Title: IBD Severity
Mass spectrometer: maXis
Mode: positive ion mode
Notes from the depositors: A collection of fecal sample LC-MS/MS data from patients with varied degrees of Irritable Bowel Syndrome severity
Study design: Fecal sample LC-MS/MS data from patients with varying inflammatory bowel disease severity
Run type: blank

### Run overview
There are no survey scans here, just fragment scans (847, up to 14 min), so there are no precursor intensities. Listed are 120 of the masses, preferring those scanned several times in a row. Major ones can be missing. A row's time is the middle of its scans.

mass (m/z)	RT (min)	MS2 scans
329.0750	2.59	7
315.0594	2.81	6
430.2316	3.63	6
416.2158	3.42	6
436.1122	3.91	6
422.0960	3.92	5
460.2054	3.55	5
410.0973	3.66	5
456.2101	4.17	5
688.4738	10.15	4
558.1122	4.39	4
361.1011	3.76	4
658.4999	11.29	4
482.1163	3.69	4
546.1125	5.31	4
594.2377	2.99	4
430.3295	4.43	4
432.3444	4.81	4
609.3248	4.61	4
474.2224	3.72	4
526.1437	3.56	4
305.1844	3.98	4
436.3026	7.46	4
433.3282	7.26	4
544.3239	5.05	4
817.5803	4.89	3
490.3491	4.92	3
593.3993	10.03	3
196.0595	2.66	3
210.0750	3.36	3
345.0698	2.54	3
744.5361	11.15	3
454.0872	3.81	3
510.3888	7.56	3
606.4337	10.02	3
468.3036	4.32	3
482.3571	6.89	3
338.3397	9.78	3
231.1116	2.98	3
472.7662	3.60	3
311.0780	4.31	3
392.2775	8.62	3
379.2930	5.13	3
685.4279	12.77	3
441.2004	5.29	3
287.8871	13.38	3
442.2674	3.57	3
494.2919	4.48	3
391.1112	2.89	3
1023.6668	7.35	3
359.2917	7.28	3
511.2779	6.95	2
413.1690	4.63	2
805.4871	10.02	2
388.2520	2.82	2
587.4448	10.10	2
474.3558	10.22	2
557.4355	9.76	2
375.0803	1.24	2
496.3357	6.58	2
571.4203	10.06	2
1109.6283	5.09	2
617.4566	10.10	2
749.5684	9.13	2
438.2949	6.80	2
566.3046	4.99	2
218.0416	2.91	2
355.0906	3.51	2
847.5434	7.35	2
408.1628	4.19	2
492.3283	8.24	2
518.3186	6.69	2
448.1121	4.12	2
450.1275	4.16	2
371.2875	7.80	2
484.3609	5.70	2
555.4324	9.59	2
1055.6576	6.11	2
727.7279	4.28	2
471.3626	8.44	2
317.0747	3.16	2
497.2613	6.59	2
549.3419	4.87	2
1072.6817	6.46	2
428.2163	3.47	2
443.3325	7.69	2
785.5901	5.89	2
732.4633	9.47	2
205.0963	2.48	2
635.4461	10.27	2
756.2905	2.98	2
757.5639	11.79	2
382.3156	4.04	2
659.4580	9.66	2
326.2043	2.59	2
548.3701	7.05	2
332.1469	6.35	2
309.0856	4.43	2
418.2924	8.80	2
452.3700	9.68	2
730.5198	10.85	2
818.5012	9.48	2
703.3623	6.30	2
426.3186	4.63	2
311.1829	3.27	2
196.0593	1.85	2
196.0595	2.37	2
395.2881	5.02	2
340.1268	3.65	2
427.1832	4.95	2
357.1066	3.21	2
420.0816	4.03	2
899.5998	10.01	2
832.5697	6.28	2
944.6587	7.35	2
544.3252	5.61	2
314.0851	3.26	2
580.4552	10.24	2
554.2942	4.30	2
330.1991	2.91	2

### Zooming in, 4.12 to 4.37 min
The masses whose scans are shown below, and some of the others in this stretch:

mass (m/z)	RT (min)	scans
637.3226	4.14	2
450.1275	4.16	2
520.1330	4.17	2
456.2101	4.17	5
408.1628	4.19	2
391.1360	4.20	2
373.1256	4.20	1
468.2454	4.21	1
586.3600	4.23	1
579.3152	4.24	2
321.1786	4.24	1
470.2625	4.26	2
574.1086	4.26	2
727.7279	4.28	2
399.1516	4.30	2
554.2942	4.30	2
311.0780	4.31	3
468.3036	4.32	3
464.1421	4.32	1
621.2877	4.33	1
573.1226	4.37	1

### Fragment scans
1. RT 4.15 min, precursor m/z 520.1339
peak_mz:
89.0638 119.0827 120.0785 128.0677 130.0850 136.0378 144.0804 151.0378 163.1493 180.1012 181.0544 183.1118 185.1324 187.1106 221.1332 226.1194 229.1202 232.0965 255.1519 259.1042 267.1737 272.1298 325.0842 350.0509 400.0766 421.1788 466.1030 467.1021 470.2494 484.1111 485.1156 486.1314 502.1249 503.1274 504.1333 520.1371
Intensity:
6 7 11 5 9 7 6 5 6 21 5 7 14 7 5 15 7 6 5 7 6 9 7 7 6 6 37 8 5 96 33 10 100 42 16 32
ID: Formula C25H16F3N7O3 ([M+H]+), rings plus double bonds: 20. No structure assigned.
Annotated peaks:
  136.0378 C7H6NO2+
  466.1030 C25H11F3N7+
  484.1111 C25H13F3N7O+
  502.1249 C25H15F3N7O2+
  520.1371 C25H17F3N7O3+ precursor

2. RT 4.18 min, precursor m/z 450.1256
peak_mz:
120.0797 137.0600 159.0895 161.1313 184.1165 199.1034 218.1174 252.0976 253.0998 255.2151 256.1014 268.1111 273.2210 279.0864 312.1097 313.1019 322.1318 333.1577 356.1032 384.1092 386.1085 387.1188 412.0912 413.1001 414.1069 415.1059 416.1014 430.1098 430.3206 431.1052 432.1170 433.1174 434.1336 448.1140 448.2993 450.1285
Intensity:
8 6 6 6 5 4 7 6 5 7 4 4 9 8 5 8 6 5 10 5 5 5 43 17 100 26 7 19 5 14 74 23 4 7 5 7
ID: Losses from the precursor: H2O to 432.1170, 2 H2O to 414.1069. Candidate ion formulas, none certain: C23H20N3O7+, score 0.24; C21H19F3N3O5+, score 0.21.

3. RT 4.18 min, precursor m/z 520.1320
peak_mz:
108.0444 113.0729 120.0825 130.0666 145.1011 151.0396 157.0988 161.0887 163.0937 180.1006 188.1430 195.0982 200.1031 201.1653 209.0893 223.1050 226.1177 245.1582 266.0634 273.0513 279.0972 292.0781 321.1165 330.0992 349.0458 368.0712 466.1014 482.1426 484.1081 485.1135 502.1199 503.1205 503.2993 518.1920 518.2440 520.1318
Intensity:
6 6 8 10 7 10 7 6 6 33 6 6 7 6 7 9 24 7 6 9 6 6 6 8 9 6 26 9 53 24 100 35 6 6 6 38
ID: Losses from the precursor: H2O to 502.1199, 3 H2O to 466.1014. By mass alone: 145.1011 C11H13+.

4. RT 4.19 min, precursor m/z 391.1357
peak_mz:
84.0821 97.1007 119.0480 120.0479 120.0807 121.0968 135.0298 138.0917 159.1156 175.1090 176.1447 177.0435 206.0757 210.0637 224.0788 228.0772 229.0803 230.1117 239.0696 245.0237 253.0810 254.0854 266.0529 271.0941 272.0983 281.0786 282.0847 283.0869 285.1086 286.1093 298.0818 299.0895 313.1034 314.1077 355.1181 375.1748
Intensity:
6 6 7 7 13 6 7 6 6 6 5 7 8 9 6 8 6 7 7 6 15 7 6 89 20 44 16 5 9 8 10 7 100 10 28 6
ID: By mass alone: 138.0917 C8H12NO+, 120.0807 C8H10N+, 97.1007 C7H13+.

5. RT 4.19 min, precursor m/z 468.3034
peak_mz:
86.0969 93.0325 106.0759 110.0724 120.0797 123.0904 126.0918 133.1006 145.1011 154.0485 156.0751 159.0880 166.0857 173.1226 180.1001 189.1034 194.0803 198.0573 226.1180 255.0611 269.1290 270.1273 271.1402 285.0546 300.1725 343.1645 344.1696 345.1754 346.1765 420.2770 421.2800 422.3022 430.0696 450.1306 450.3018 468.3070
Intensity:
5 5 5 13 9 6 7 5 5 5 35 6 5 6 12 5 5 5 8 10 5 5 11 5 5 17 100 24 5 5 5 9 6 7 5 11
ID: Best ion formula, uncertain: C24H42N3O6+. This scan alone may not settle the call. Some main peaks are unassigned, so the spectrum may be mixed.

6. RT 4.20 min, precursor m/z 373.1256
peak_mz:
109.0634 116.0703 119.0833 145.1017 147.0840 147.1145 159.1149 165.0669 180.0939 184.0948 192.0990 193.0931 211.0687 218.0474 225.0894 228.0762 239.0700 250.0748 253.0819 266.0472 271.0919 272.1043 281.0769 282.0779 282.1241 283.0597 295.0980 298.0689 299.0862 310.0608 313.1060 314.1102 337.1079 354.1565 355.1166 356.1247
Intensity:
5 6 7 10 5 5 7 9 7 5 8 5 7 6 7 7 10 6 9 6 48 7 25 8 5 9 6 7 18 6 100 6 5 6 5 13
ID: The ion is C20H21O7+. This ion alone may not settle the call. Confidence 0.96.
Annotated peaks:
  109.0634 C7H9O+
  145.1017 C11H13+
  225.0894 C15H13O2+
  239.0700 C15H11O3+
  283.0597 C16H11O5+
  313.1060 C18H17O5+
  337.1079 C20H17O5+
  355.1166 C20H19O6+
  356.1247 C20H20O6+•

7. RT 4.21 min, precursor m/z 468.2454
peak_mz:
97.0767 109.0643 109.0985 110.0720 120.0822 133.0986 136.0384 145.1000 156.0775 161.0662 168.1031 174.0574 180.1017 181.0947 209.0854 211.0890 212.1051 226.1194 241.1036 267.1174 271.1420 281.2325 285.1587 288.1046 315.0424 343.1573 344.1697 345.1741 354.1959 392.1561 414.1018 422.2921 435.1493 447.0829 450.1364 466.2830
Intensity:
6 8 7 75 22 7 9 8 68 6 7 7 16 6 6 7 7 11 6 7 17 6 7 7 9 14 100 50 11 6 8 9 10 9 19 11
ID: By mass alone: 97.0767 C5H9N2+.

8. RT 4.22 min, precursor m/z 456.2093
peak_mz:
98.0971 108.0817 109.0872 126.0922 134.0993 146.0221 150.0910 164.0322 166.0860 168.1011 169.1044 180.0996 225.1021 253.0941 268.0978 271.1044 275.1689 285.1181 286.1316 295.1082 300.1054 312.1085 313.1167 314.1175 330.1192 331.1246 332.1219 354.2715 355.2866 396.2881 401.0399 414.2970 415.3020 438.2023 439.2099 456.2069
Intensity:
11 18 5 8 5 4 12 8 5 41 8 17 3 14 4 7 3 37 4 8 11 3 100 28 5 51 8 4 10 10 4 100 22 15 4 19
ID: Ion C24H30N3O6+, likely [M+H]+ of C24H29N3O6; structure open. This scan alone may not settle the call. Confidence 0.83.
Annotated peaks:
  98.0971 C6H12N+
  150.0910 C9H12NO+
  166.0860 C9H12NO2+
  168.1011 C9H14NO2+
  253.0941 C12H15NO5+•
  285.1181 C13H19NO6+•
  313.1167 C17H17N2O4+
  332.1219 C16H18N3O5+
  438.2023 C24H28N3O5+
  456.2069 C24H30N3O6+ precursor

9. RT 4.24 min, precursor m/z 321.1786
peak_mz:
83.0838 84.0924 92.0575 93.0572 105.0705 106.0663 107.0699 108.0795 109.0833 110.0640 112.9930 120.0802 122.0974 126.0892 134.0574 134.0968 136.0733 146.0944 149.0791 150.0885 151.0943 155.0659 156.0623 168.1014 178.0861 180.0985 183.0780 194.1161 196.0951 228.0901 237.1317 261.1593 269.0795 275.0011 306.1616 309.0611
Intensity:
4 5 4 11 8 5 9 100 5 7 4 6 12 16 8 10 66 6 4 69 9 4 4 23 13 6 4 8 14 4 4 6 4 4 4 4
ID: Ion C17H25N2O4+, likely [M+H]+ of C17H24N2O4; structure open. Confidence 0.86.
Annotated peaks:
  93.0572 C6H7N+•
  105.0705 C8H9+
  107.0699 C4H11O3+
  108.0795 C7H10N+
  120.0802 C8H10N+
  134.0968 C9H12N+
  168.1014 C9H14NO2+
  178.0861 C10H12NO2+
  194.1161 C11H16NO2+
  196.0951 C10H14NO3+
  261.1593 C15H21N2O2+

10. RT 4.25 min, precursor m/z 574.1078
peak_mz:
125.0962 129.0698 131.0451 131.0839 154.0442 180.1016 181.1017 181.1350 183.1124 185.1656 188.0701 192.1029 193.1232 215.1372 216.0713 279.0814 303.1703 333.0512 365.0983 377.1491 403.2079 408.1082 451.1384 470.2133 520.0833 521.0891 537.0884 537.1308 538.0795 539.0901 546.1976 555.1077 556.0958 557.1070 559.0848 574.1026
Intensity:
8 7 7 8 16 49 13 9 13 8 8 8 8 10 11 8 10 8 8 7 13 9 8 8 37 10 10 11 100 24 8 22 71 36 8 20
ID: Losses from the precursor: H2O to 556.0958. By mass alone: 129.0698 C10H9+, 125.0962 C8H13O+.

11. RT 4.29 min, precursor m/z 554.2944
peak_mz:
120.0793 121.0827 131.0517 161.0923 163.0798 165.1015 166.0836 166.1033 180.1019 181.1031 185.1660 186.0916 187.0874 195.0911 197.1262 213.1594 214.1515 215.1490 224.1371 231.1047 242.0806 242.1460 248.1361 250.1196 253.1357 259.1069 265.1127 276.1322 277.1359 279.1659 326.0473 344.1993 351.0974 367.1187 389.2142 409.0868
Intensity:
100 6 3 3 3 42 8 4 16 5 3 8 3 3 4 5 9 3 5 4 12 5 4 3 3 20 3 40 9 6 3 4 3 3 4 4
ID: Ion C29H40N5O6+, likely [M+H]+ of C29H39N5O6; structure open. Confidence 0.95.
Annotated peaks:
  120.0793 C8H10N+
  165.1015 C9H13N2O+
  180.1019 C10H14NO2+
  186.0916 C12H12NO+
  213.1594 C11H21N2O2+
  224.1371 C11H18N3O2+
  242.0806 C14H12NO3+
  242.1460 C6H20N5O5+
  259.1069 C14H15N2O3+
  276.1322 C14H18N3O3+
  279.1659 C10H23N4O5+
  389.2142 C20H29N4O4+
Chance of each structure for C29H39N5O6 [M+H]+:
  0.11 CC(C)CC(NC(=O)C(CCC(N)=O)NC(=O)C(N)Cc1ccccc1)C(=O)NC(Cc1ccccc1)C(=O)O (in silico)
  0.06 CCC(C)C(NC(=O)C(CCC(N)=O)NC(=O)C(N)Cc1ccccc1)C(=O)NC(Cc1ccccc1)C(=O)O (in silico)
  0.83 something else

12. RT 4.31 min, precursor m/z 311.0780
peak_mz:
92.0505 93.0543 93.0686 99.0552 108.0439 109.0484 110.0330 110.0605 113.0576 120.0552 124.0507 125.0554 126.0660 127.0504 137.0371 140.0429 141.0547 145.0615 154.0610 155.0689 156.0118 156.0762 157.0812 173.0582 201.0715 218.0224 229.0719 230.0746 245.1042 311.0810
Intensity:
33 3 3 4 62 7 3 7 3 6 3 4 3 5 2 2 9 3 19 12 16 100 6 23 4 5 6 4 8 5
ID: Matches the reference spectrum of Sulfadimethoxine. Formula C12H14N4O4S, ion [M+H]+, structure COc1cc(NS(=O)(=O)c2ccc(N)cc2)nc(OC)n1. The spectrum does not separate it from Sulfadoxine (COc1ncnc(NS(=O)(=O)c2ccc(N)cc2)c1OC).
Annotated peaks:
  99.0552 C4H7N2O+
  108.0439 C6H6NO+
  124.0507 C5H6N3O+
  125.0554 C2H9N2O4+
  126.0660 C5H8N3O+
  127.0504 C5H7N2O2+
  141.0547 C7H9O3+
  154.0610 C6H8N3O2+
  155.0689 C8H11O3+
  156.0118 C6H6NO2S+
  156.0762 C6H10N3O2+
  218.0224 C6H8N3O4S+
  229.0719 C11H9N4O2+
  245.1042 C12H13N4O2+
  311.0810 C12H15N4O4S+ precursor

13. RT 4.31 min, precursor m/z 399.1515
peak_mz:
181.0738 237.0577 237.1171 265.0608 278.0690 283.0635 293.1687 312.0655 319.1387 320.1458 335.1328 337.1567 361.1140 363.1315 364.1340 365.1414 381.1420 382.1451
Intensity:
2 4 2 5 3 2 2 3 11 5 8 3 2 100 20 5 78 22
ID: Ion C21H23N2O6+, likely [M+H]+ of C21H22N2O6; structure open. Confidence 0.78.
Annotated peaks:
  265.0608 C15H9N2O3+
  319.1387 C17H21NO5+•
  363.1315 C21H19N2O4+
  381.1420 C21H21N2O5+

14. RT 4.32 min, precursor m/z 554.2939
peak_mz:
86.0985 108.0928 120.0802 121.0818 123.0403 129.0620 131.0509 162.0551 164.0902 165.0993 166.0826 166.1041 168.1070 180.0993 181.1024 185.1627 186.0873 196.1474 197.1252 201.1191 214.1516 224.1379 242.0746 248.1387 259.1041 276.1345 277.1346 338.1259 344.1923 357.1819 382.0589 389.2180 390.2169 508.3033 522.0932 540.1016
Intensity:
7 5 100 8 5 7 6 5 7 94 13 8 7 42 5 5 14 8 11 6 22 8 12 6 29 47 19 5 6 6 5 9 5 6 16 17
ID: Ion C29H40N5O6+, likely [M+H]+ of C29H39N5O6; structure open. Confidence 0.94. Class: Polypeptides.
Annotated peaks:
  120.0802 C8H10N+
  123.0403 C2H7N2O4+
  162.0551 C9H8NO2+
  164.0902 C6H14NO4+
  186.0873 C7H12N3O3+
  197.1252 C5H17N4O4+
  224.1379 C11H18N3O2+
  242.0746 C9H12N3O5+
  248.1387 C13H18N3O2+
  277.1346 C18H17N2O+
  338.1259 C17H16N5O3+
  344.1923 C14H26N5O5+
  390.2169 C24H28N3O2+
Chance of each structure for C29H39N5O6 [M+H]+:
  0.11 CC(C)CC(NC(=O)C(CCC(N)=O)NC(=O)C(N)Cc1ccccc1)C(=O)NC(Cc1ccccc1)C(=O)O (in silico)
  0.06 CCC(C)C(NC(=O)C(CCC(N)=O)NC(=O)C(N)Cc1ccccc1)C(=O)NC(Cc1ccccc1)C(=O)O (in silico)
  0.83 something else

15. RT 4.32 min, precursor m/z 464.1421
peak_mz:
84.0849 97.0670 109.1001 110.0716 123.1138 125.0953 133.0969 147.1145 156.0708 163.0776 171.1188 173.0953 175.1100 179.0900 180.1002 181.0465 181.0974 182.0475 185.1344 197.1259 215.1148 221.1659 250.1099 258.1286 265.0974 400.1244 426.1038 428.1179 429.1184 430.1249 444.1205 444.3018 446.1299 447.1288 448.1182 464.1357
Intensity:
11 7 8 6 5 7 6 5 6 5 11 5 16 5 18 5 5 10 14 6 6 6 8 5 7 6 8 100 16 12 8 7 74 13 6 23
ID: Losses from the precursor: H2O to 446.1299. Candidate ion formulas, none certain: C22H24F2N3O4S+, score 0.21.

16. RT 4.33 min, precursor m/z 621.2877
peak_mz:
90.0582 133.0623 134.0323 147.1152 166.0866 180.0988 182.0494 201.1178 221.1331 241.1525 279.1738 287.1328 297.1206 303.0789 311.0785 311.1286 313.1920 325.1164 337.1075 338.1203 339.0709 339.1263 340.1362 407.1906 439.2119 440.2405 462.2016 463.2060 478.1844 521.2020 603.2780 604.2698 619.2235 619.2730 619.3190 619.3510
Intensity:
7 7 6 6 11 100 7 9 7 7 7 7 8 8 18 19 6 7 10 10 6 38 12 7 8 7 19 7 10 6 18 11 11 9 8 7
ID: Losses from the precursor: H2O to 603.2780. Candidate ion formulas, none certain: C33H41N4O8+, score 0.12.

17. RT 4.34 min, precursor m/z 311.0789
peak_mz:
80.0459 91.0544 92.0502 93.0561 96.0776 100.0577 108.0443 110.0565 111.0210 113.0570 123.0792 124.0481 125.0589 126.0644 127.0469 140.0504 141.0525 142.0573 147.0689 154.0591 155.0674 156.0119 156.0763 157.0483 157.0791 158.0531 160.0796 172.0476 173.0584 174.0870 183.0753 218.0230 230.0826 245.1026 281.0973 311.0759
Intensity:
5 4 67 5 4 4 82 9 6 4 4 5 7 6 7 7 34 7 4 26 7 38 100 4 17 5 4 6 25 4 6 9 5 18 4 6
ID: C12H14N4O4S, [M+H]+: Sulfadimethoxine or an isomer (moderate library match). COc1cc(NS(=O)(=O)c2ccc(N)cc2)nc(OC)n1 Alternative with the same formula: Sulfadoxine (COc1ncnc(NS(=O)(=O)c2ccc(N)cc2)c1OC).
Annotated peaks:
  92.0502 C6H6N+
  108.0443 C6H6NO+
  125.0589 C7H9O2+
  126.0644 C5H8N3O+
  141.0525 C5H7N3O2+•
  156.0119 C6H6NO2S+
  156.0763 C6H10N3O2+
  157.0483 C7H9O4+
  218.0230 C6H8N3O4S+
  245.1026 C12H13N4O2+
  311.0759 C12H15N4O4S+ precursor

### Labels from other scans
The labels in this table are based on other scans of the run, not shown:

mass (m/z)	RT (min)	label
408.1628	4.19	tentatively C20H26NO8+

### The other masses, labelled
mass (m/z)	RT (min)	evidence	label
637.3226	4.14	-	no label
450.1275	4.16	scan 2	no label
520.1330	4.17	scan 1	probably C25H16F3N7O3 [M+H]+
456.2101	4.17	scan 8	probably C24H29N3O6 [M+H]+
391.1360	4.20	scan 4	no label
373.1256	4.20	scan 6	probably C20H21O7+
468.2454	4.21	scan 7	no label
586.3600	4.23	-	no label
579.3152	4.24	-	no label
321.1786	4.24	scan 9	probably C17H24N2O4 [M+H]+
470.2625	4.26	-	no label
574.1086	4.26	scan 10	no label
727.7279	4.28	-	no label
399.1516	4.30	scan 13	probably C21H22N2O6 [M+H]+
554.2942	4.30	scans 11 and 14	probably C29H39N5O6 [M+H]+
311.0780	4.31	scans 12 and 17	putatively Sulfadimethoxine or an isomer, C12H14N4O4S [M+H]+, often an added standard
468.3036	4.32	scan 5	tentatively C24H42N3O6+ (the spectrum may be mixed)
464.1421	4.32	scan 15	no label
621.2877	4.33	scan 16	no label
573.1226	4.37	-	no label